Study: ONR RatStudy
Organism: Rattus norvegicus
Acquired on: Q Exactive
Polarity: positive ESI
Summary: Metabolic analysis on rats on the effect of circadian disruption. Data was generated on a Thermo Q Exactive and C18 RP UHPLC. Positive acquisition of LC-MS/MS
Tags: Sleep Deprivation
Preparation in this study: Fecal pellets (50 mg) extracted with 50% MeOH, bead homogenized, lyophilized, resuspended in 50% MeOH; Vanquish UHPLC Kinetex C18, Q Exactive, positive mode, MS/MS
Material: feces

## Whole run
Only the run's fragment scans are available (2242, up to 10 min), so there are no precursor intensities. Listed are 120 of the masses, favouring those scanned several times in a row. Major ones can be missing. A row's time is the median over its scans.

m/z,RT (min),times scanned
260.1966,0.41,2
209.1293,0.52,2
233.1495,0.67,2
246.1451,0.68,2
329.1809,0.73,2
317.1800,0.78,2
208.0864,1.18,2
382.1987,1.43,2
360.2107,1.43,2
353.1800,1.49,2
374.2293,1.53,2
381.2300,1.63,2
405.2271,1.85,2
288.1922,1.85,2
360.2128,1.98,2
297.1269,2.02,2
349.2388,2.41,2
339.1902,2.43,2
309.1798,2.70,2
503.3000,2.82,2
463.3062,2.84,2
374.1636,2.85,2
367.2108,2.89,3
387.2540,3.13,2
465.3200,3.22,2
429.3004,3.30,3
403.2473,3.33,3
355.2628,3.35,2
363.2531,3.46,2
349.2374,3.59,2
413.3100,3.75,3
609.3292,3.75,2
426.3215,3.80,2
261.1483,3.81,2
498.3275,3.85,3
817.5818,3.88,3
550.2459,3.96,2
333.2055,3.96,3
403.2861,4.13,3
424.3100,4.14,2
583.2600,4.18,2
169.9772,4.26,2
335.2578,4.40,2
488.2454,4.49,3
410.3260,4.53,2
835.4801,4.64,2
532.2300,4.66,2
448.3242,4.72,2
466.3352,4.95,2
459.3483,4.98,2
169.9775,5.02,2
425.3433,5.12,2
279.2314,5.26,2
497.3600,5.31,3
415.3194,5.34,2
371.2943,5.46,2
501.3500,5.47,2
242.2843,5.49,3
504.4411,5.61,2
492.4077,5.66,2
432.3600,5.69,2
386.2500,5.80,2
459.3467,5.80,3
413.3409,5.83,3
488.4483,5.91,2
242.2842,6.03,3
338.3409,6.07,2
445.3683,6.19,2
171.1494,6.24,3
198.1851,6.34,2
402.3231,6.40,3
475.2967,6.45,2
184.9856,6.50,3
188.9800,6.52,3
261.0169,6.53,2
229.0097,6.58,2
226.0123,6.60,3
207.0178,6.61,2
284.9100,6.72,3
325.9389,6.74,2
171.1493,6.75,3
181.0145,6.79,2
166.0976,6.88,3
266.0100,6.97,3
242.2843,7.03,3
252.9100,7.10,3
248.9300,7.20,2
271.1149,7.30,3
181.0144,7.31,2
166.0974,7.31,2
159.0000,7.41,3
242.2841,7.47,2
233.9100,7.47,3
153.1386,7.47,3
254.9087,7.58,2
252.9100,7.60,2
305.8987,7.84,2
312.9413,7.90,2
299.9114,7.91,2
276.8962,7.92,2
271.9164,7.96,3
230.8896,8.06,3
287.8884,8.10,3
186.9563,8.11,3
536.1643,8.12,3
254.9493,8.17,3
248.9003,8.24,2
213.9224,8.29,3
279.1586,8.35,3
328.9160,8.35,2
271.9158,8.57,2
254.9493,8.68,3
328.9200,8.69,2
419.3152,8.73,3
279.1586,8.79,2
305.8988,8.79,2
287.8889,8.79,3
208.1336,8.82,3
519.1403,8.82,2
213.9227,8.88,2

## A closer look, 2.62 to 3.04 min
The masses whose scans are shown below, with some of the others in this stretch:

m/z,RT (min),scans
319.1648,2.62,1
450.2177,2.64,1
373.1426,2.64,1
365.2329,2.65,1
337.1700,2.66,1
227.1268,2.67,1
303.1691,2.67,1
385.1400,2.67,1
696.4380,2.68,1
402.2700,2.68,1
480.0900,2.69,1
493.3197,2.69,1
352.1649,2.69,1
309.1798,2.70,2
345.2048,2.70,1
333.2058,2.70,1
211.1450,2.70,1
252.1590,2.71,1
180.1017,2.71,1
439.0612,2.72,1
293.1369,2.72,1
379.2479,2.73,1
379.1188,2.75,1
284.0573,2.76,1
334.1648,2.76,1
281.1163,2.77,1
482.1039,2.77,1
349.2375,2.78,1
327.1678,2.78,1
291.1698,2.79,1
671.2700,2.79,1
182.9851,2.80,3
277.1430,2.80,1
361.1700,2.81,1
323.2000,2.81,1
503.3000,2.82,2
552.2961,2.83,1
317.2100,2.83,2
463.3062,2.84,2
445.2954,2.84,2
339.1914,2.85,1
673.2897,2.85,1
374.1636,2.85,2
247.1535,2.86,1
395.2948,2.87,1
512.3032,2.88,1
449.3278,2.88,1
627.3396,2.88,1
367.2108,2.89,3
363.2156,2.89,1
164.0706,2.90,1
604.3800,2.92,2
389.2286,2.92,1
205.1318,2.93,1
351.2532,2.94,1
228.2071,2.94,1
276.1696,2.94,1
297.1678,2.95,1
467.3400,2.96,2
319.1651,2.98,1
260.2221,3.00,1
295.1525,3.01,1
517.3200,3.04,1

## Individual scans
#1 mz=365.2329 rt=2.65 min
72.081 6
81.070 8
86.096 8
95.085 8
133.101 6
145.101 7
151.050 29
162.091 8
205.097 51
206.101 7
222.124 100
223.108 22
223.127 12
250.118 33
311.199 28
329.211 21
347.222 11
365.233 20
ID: Ion C21H33O5+, likely [M+H]+ of C21H32O5; structure open. This scan alone may not settle the call. Estimated probability 0.80.
Fragment ions:
365.233 C21H33O5+ precursor
347.222 C21H31O4+ (loss of H2O)
329.211 C21H29O3+ (loss of 2 H2O)
311.199 C21H27O2+ (loss of 3 H2O)
250.118 C14H18O4+•
222.124 C13H18O3+•
145.101 C11H13+
133.101 C10H13+
95.085 C7H11+
81.070 C6H9+
Structure candidates for C21H32O5 [M+H]+, most likely first:
Tetrahydrocortisone, CC12CCC(O)CC1CCC1C2C(=O)CC2(C)C1CCC2(O)C(=O)CO 0.33
3a,11b,21-Trihydroxy-20-oxo-5b-pregnan-18-al, CC12CCC(O)CC1CCC1C2C(O)CC2(C=O)C(C(=O)CO)CCC12 0.22
CC12CC(=O)C3C(CC(O)C4CC(O)CCC43C)C1CCC2C(=O)CO 0.13
not listed 0.32

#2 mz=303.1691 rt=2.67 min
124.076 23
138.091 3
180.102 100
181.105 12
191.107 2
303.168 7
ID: Tentative composition C17H23N2O3+. Estimated probability 0.53.
Fragment ions:
303.168 C17H23N2O3+ precursor
180.102 C10H14NO2+
124.076 C7H10NO+

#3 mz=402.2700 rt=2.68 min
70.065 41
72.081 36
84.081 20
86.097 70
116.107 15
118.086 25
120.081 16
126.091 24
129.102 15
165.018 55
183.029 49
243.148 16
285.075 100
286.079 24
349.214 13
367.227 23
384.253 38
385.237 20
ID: Fragments with one fitting formula: 120.081 C8H10N+, 118.086 C5H12NO2+, 86.097 C5H12N+, 84.081 C5H10N+, 72.081 C4H10N+, 70.065 C4H8N+. Commonly read as 120.081 (phenylalanine immonium), 86.097 (leucine or isoleucine immonium), 84.081 (lysine or pipecolate immonium), though other structures fit. No confident formula. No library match.

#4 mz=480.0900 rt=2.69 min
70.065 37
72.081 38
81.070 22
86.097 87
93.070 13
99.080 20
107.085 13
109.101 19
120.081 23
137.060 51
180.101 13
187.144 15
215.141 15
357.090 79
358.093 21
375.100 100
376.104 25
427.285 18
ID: Fragments with one fitting formula: 120.081 C8H10N+, 109.101 C8H13+, 107.085 C8H11+, 93.070 C7H9+, 86.097 C5H12N+, 81.070 C6H9+, 72.081 C4H10N+, 70.065 C4H8N+. Commonly read as 120.081 (phenylalanine immonium), 86.097 (leucine or isoleucine immonium), 70.065 (proline immonium), though other structures fit. No confident formula. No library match.

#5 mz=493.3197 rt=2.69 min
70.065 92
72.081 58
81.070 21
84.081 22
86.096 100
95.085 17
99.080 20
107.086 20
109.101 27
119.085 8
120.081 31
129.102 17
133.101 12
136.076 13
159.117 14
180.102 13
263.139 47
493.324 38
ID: Fragments with one fitting formula: 159.117 C12H15+, 133.101 C10H13+, 120.081 C8H10N+, 119.085 C9H11+, 109.101 C8H13+, 107.086 C8H11+, 95.085 C7H11+, 86.096 C5H12N+, 84.081 C5H10N+, 81.070 C6H9+, 72.081 C4H10N+, 70.065 C4H8N+. Commonly read as 120.081 (phenylalanine immonium), 86.096 (leucine or isoleucine immonium), 84.081 (lysine or pipecolate immonium), though other structures fit. No confident formula. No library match.

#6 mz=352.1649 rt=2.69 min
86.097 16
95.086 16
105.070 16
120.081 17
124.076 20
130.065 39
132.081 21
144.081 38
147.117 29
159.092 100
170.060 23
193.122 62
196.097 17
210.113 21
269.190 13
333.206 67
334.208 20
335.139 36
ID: [M+H]+ of C20H21N3O3; a weak lead is Trp-Phe, NC(Cc1c[nH]c2ccccc12)C(=O)NC(Cc1ccccc1)C(=O)O or something close to it. Estimated probability 0.60. Likely class: Carboxylic acids and derivatives.
Fragment ions:
335.139 C20H19N2O3+ (loss of NH3)
210.113 C11H16NO3+
196.097 C10H14NO3+
193.122 C12H17O2+
170.060 C11H8NO+
159.092 C10H11N2+
147.117 C11H15+
144.081 C10H10N+
132.081 C9H10N+
130.065 C9H8N+
124.076 C7H10NO+
120.081 C8H10N+
105.070 C8H9+
95.086 C7H11+
86.097 C5H12N+

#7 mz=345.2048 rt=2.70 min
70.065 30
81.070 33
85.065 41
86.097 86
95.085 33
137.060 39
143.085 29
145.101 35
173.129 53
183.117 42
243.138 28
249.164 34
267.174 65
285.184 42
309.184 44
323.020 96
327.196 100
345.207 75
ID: Precursor loses H2O to 327.196, 2 H2O to 309.184, C2H4O2 to 285.184. Fragments with one fitting formula: 145.101 C11H13+, 143.085 C11H11+, 95.085 C7H11+, 86.097 C5H12N+, 81.070 C6H9+, 70.065 C4H8N+. Commonly read as 86.097 (leucine or isoleucine immonium), 70.065 (proline immonium), though other structures fit. No confident formula. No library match.

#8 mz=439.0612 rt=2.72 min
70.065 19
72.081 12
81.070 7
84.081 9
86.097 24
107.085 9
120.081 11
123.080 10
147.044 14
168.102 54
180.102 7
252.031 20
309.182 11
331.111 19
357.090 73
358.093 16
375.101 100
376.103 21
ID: Fragments with one fitting formula: 120.081 C8H10N+, 107.085 C8H11+, 86.097 C5H12N+, 84.081 C5H10N+, 81.070 C6H9+, 72.081 C4H10N+, 70.065 C4H8N+. Commonly read as 86.097 (leucine or isoleucine immonium), 70.065 (proline immonium), though other structures fit. No confident formula. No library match.

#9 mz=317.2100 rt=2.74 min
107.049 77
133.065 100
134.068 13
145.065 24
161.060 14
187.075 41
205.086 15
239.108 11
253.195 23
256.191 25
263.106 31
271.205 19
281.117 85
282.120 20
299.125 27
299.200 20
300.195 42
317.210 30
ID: Precursor loses H2O to 299.200, CH2O2 to 271.205, CH2O2 + H2O to 253.195. No confident formula. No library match.

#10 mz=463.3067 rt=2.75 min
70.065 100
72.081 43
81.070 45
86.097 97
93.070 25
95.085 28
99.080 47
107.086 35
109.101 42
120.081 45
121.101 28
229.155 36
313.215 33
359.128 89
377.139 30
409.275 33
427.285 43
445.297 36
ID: Precursor loses H2O to 445.297, 2 H2O to 427.285, 3 H2O to 409.275. Fragments with one fitting formula: 120.081 C8H10N+, 109.101 C8H13+, 107.086 C8H11+, 95.085 C7H11+, 93.070 C7H9+, 86.097 C5H12N+, 81.070 C6H9+, 72.081 C4H10N+, 70.065 C4H8N+. Commonly read as 120.081 (phenylalanine immonium), 86.097 (leucine or isoleucine immonium), 70.065 (proline immonium), though other structures fit. No confident formula. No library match.

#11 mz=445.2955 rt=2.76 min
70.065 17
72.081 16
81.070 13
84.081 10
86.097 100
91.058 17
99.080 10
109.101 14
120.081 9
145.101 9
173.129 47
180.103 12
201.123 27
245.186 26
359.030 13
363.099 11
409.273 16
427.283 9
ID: Precursor loses 2 H2O to 409.273. Fragments with one fitting formula: 145.101 C11H13+, 120.081 C8H10N+, 109.101 C8H13+, 86.097 C5H12N+, 84.081 C5H10N+, 81.070 C6H9+, 72.081 C4H10N+, 70.065 C4H8N+. Commonly read as 86.097 (leucine or isoleucine immonium), 70.065 (proline immonium), though other structures fit. No confident formula. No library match.

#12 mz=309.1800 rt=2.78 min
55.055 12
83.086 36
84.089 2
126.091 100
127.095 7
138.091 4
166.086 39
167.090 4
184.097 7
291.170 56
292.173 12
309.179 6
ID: Best formula C16H24N2O4 as [M+H]+; not identified further.
Fragment ions:
309.179 C16H25N2O4+ precursor
291.170 C16H23N2O3+ (loss of H2O)
184.097 C9H14NO3+
166.086 C9H12NO2+
126.091 C7H12NO+
83.086 C6H11+
55.055 C4H7+

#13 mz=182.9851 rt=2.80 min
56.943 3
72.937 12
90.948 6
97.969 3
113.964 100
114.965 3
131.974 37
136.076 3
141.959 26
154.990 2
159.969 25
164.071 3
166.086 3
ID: Reads as inorganic or metal-containing ion. Estimated probability 0.80.

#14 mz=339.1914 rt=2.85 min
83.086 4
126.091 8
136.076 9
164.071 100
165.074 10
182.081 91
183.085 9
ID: Formula candidates: C17H27N2O5+, score 0.59. Under C17H27N2O5+: assigned ions: 182.081 C9H12NO3+, 164.071 C9H10NO2+, 136.076 C8H10NO+, 126.091 C7H12NO+. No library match.

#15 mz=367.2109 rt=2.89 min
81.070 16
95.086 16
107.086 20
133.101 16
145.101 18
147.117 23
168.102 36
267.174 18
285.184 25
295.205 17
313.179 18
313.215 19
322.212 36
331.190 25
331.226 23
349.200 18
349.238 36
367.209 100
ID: Ion C20H31O6+, likely [M+H]+ of C20H30O6; structure open. This scan alone may not settle the call. Estimated probability 0.88.
Fragment ions:
367.209 C20H31O6+ precursor
349.200 C20H29O5+ (loss of H2O)
331.190 C20H27O4+ (loss of 2 H2O)
322.212 C19H30O4+•
313.179 C20H25O3+ (loss of 3 H2O)
285.184 C19H25O2+
267.174 C19H23O+
147.117 C11H15+
145.101 C11H13+
133.101 C10H13+
107.086 C8H11+
95.086 C7H11+
81.070 C6H9+

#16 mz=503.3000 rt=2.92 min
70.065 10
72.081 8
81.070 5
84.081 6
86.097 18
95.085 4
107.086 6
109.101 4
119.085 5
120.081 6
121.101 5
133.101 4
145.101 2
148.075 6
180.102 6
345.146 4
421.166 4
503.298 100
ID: Fragments with one fitting formula: 145.101 C11H13+, 133.101 C10H13+, 120.081 C8H10N+, 119.085 C9H11+, 109.101 C8H13+, 107.086 C8H11+, 95.085 C7H11+, 86.097 C5H12N+, 84.081 C5H10N+, 81.070 C6H9+, 72.081 C4H10N+, 70.065 C4H8N+. Commonly read as 120.081 (phenylalanine immonium), 86.097 (leucine or isoleucine immonium), 84.081 (lysine or pipecolate immonium), though other structures fit. No confident formula. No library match.

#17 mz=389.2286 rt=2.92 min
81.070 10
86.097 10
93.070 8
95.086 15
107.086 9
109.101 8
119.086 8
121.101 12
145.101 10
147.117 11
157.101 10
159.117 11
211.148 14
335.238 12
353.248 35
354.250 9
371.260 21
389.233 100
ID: Fragments with one fitting formula: 159.117 C12H15+, 157.101 C12H13+, 147.117 C11H15+, 145.101 C11H13+, 119.086 C9H11+, 109.101 C8H13+, 107.086 C8H11+, 95.086 C7H11+, 93.070 C7H9+, 86.097 C5H12N+, 81.070 C6H9+. Commonly read as 86.097 (leucine or isoleucine immonium), though other structures fit. No confident formula. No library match.

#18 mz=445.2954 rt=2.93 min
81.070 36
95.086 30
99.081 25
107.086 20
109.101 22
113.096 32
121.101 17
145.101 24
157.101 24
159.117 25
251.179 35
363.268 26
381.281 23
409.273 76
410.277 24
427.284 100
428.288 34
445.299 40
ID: Precursor loses H2O to 427.284, 2 H2O to 409.273, CH2O2 + H2O to 381.281. Fragments with one fitting formula: 159.117 C12H15+, 157.101 C12H13+, 145.101 C11H13+, 109.101 C8H13+, 107.086 C8H11+, 95.086 C7H11+, 81.070 C6H9+. No confident formula. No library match.

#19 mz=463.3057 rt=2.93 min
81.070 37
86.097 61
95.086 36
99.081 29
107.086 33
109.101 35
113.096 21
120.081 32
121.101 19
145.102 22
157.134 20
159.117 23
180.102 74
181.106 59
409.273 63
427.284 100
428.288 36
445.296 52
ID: Precursor loses H2O to 445.296, 2 H2O to 427.284, 3 H2O to 409.273. Fragments with one fitting formula: 159.117 C12H15+, 157.134 C8H17N2O+, 145.102 C11H13+, 120.081 C8H10N+, 109.101 C8H13+, 107.086 C8H11+, 95.086 C7H11+, 86.097 C5H12N+, 81.070 C6H9+. Commonly read as 120.081 (phenylalanine immonium), 86.097 (leucine or isoleucine immonium), though other structures fit. No confident formula. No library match.

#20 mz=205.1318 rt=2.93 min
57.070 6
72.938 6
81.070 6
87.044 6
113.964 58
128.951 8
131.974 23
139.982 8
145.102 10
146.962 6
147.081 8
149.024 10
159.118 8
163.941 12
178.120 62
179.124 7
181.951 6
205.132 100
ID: Ion formula C10H18N2NaO+; adduct and structure open. This scan alone may not settle the call.

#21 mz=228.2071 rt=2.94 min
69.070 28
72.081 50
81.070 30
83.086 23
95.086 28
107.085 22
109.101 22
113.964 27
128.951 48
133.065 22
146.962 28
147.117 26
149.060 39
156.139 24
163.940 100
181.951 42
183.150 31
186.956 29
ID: Tentative composition C12H26N3O+. This scan alone may not settle the call. Much of the strong signal is not assigned to this ion.

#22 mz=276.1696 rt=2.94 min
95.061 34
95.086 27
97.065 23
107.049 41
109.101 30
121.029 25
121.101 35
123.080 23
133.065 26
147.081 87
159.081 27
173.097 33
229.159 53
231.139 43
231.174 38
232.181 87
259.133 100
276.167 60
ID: Precursor loses CO2 to 232.181. Fragments with one fitting formula: 109.101 C8H13+, 95.086 C7H11+, 95.061 C5H7N2+. Formula candidates: C15H22N3O2+, score 0.09. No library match.

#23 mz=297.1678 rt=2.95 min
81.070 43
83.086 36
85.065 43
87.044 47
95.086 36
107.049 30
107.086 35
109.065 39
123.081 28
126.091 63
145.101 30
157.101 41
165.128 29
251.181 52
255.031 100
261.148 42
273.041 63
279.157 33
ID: Precursor loses H2O to 279.157, 2 H2O to 261.148. Fragments with one fitting formula: 157.101 C12H13+, 145.101 C11H13+, 107.086 C8H11+, 95.086 C7H11+, 87.044 C4H7O2+, 83.086 C6H11+, 81.070 C6H9+. No confident formula. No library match.

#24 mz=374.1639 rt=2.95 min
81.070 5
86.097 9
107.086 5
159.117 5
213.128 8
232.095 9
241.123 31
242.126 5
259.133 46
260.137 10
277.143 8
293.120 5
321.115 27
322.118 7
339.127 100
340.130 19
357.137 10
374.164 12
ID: Ion C17H28NO6S+, likely [M+NH4]+ of C17H24O6S; structure open. Estimated probability 0.94.
Fragment ions:
374.164 C17H28NO6S+ precursor
357.137 C17H25O6S+ (loss of NH3)
339.127 C17H23O5S+ (loss of H2O + NH3)
321.115 C17H21O4S+ (loss of 2 H2O + NH3)
293.120 C16H21O3S+
277.143 C16H21O4+
259.133 C16H19O3+
241.123 C16H17O2+
213.128 C15H17O+
159.117 C12H15+
107.086 C8H11+
81.070 C6H9+

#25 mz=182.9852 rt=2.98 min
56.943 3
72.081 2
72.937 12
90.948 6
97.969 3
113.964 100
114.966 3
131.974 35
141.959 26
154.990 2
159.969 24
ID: Reads as inorganic or metal-containing ion. Estimated probability 0.80.

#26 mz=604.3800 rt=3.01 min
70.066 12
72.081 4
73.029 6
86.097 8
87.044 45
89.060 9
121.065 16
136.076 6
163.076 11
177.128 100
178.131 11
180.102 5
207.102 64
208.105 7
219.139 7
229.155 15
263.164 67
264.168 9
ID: [M+NH4]+ of C34H50O8, probably Cc1cc(CCC(=O)OCCOCCOCCOC(=O)CCc2cc(C)c(O)c(C(C)(C)C)c2)cc(C(C)(C)C)c1O. Estimated probability 0.84. Likely class: Benzene and substituted derivatives.
Fragment ions:
263.164 C16H23O3+ from *CCOC(=O)CCc1cc(C)c(O)c(C(C)(C)C)c1
219.139 C14H19O2+ from *C(=O)CCc1cc(C)c(O)c(C(C)(C)C)c1
207.102 C12H15O3+
180.102 C10H14NO2+
177.128 C12H17O+ from *Cc1cc(C)c(O)c(C(C)(C)C)c1
163.076 C10H11O2+
121.065 C8H9O+
87.044 C4H7O2+
73.029 C3H5O2+
Structure candidates for C34H50O8 [M+NH4]+, most likely first:
Cc1cc(CCC(=O)OCCOCCOCCOC(=O)CCc2cc(C)c(O)c(C(C)(C)C)c2)cc(C(C)(C)C)c1O 0.84
not listed 0.16

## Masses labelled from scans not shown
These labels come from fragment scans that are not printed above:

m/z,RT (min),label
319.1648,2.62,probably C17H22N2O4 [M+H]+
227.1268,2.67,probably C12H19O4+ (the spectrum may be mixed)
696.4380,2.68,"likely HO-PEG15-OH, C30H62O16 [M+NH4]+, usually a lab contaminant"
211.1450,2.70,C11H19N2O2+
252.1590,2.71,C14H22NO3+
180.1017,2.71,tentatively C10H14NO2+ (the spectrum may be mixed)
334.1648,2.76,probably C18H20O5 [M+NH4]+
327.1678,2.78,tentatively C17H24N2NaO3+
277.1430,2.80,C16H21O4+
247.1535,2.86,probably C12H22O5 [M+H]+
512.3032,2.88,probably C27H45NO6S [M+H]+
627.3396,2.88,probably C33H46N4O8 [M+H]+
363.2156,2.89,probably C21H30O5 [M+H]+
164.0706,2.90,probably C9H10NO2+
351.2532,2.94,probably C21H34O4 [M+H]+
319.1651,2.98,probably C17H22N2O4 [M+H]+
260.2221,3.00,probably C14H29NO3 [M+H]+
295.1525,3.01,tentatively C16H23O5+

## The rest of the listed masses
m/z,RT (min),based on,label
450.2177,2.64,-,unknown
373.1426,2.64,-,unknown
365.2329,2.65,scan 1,probably C21H32O5 [M+H]+
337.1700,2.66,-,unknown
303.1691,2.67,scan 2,tentatively C17H23N2O3+
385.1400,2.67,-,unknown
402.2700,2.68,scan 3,unknown
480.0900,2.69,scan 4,unknown
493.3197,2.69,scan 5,unknown
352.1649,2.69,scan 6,"tentatively Trp-Phe or an isomer, C20H21N3O3 [M+H]+"
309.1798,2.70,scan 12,probably C16H24N2O4 [M+H]+
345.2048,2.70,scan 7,unknown
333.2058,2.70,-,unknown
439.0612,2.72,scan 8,unknown
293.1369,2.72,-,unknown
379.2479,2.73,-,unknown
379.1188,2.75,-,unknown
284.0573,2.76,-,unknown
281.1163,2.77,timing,probably [M+H-2H2O]+ of the molecule that gives 334.1648 (C18H20O5)
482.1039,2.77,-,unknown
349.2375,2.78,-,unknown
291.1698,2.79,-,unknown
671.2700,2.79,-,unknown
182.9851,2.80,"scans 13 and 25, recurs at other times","probably an inorganic or metal-containing ion (perhaps background, or a peak's tail)"
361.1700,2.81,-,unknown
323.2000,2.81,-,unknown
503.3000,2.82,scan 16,unknown
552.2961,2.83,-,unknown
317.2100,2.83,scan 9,unknown
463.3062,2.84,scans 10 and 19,unknown
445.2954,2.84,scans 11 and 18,unknown
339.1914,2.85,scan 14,unknown
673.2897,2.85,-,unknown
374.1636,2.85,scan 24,probably C17H24O6S [M+NH4]+
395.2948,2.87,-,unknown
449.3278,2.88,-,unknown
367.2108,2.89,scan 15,probably C20H30O6 [M+H]+
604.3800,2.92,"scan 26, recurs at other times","likely Cc1cc(CCC(=O)OCCOCCOCCOC(=O)CCc2cc(C)c(O)c(C(C)(C)C)c2)cc(C(C)(C)C)c1O, C34H50O8 [M+NH4]+, usually a lab contaminant (perhaps background, or a peak's tail)"
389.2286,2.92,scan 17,unknown
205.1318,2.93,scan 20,probably C10H18N2NaO+
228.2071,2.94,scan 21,tentatively C12H26N3O+ (the spectrum may be mixed)
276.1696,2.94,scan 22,unknown
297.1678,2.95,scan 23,unknown
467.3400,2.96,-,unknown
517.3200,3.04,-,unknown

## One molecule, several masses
- At 2.76 min, 2 masses probably come from one molecule, C18H20O5: 334.1648 [M+NH4]+ and 281.1163 [M+H-2H2O]+.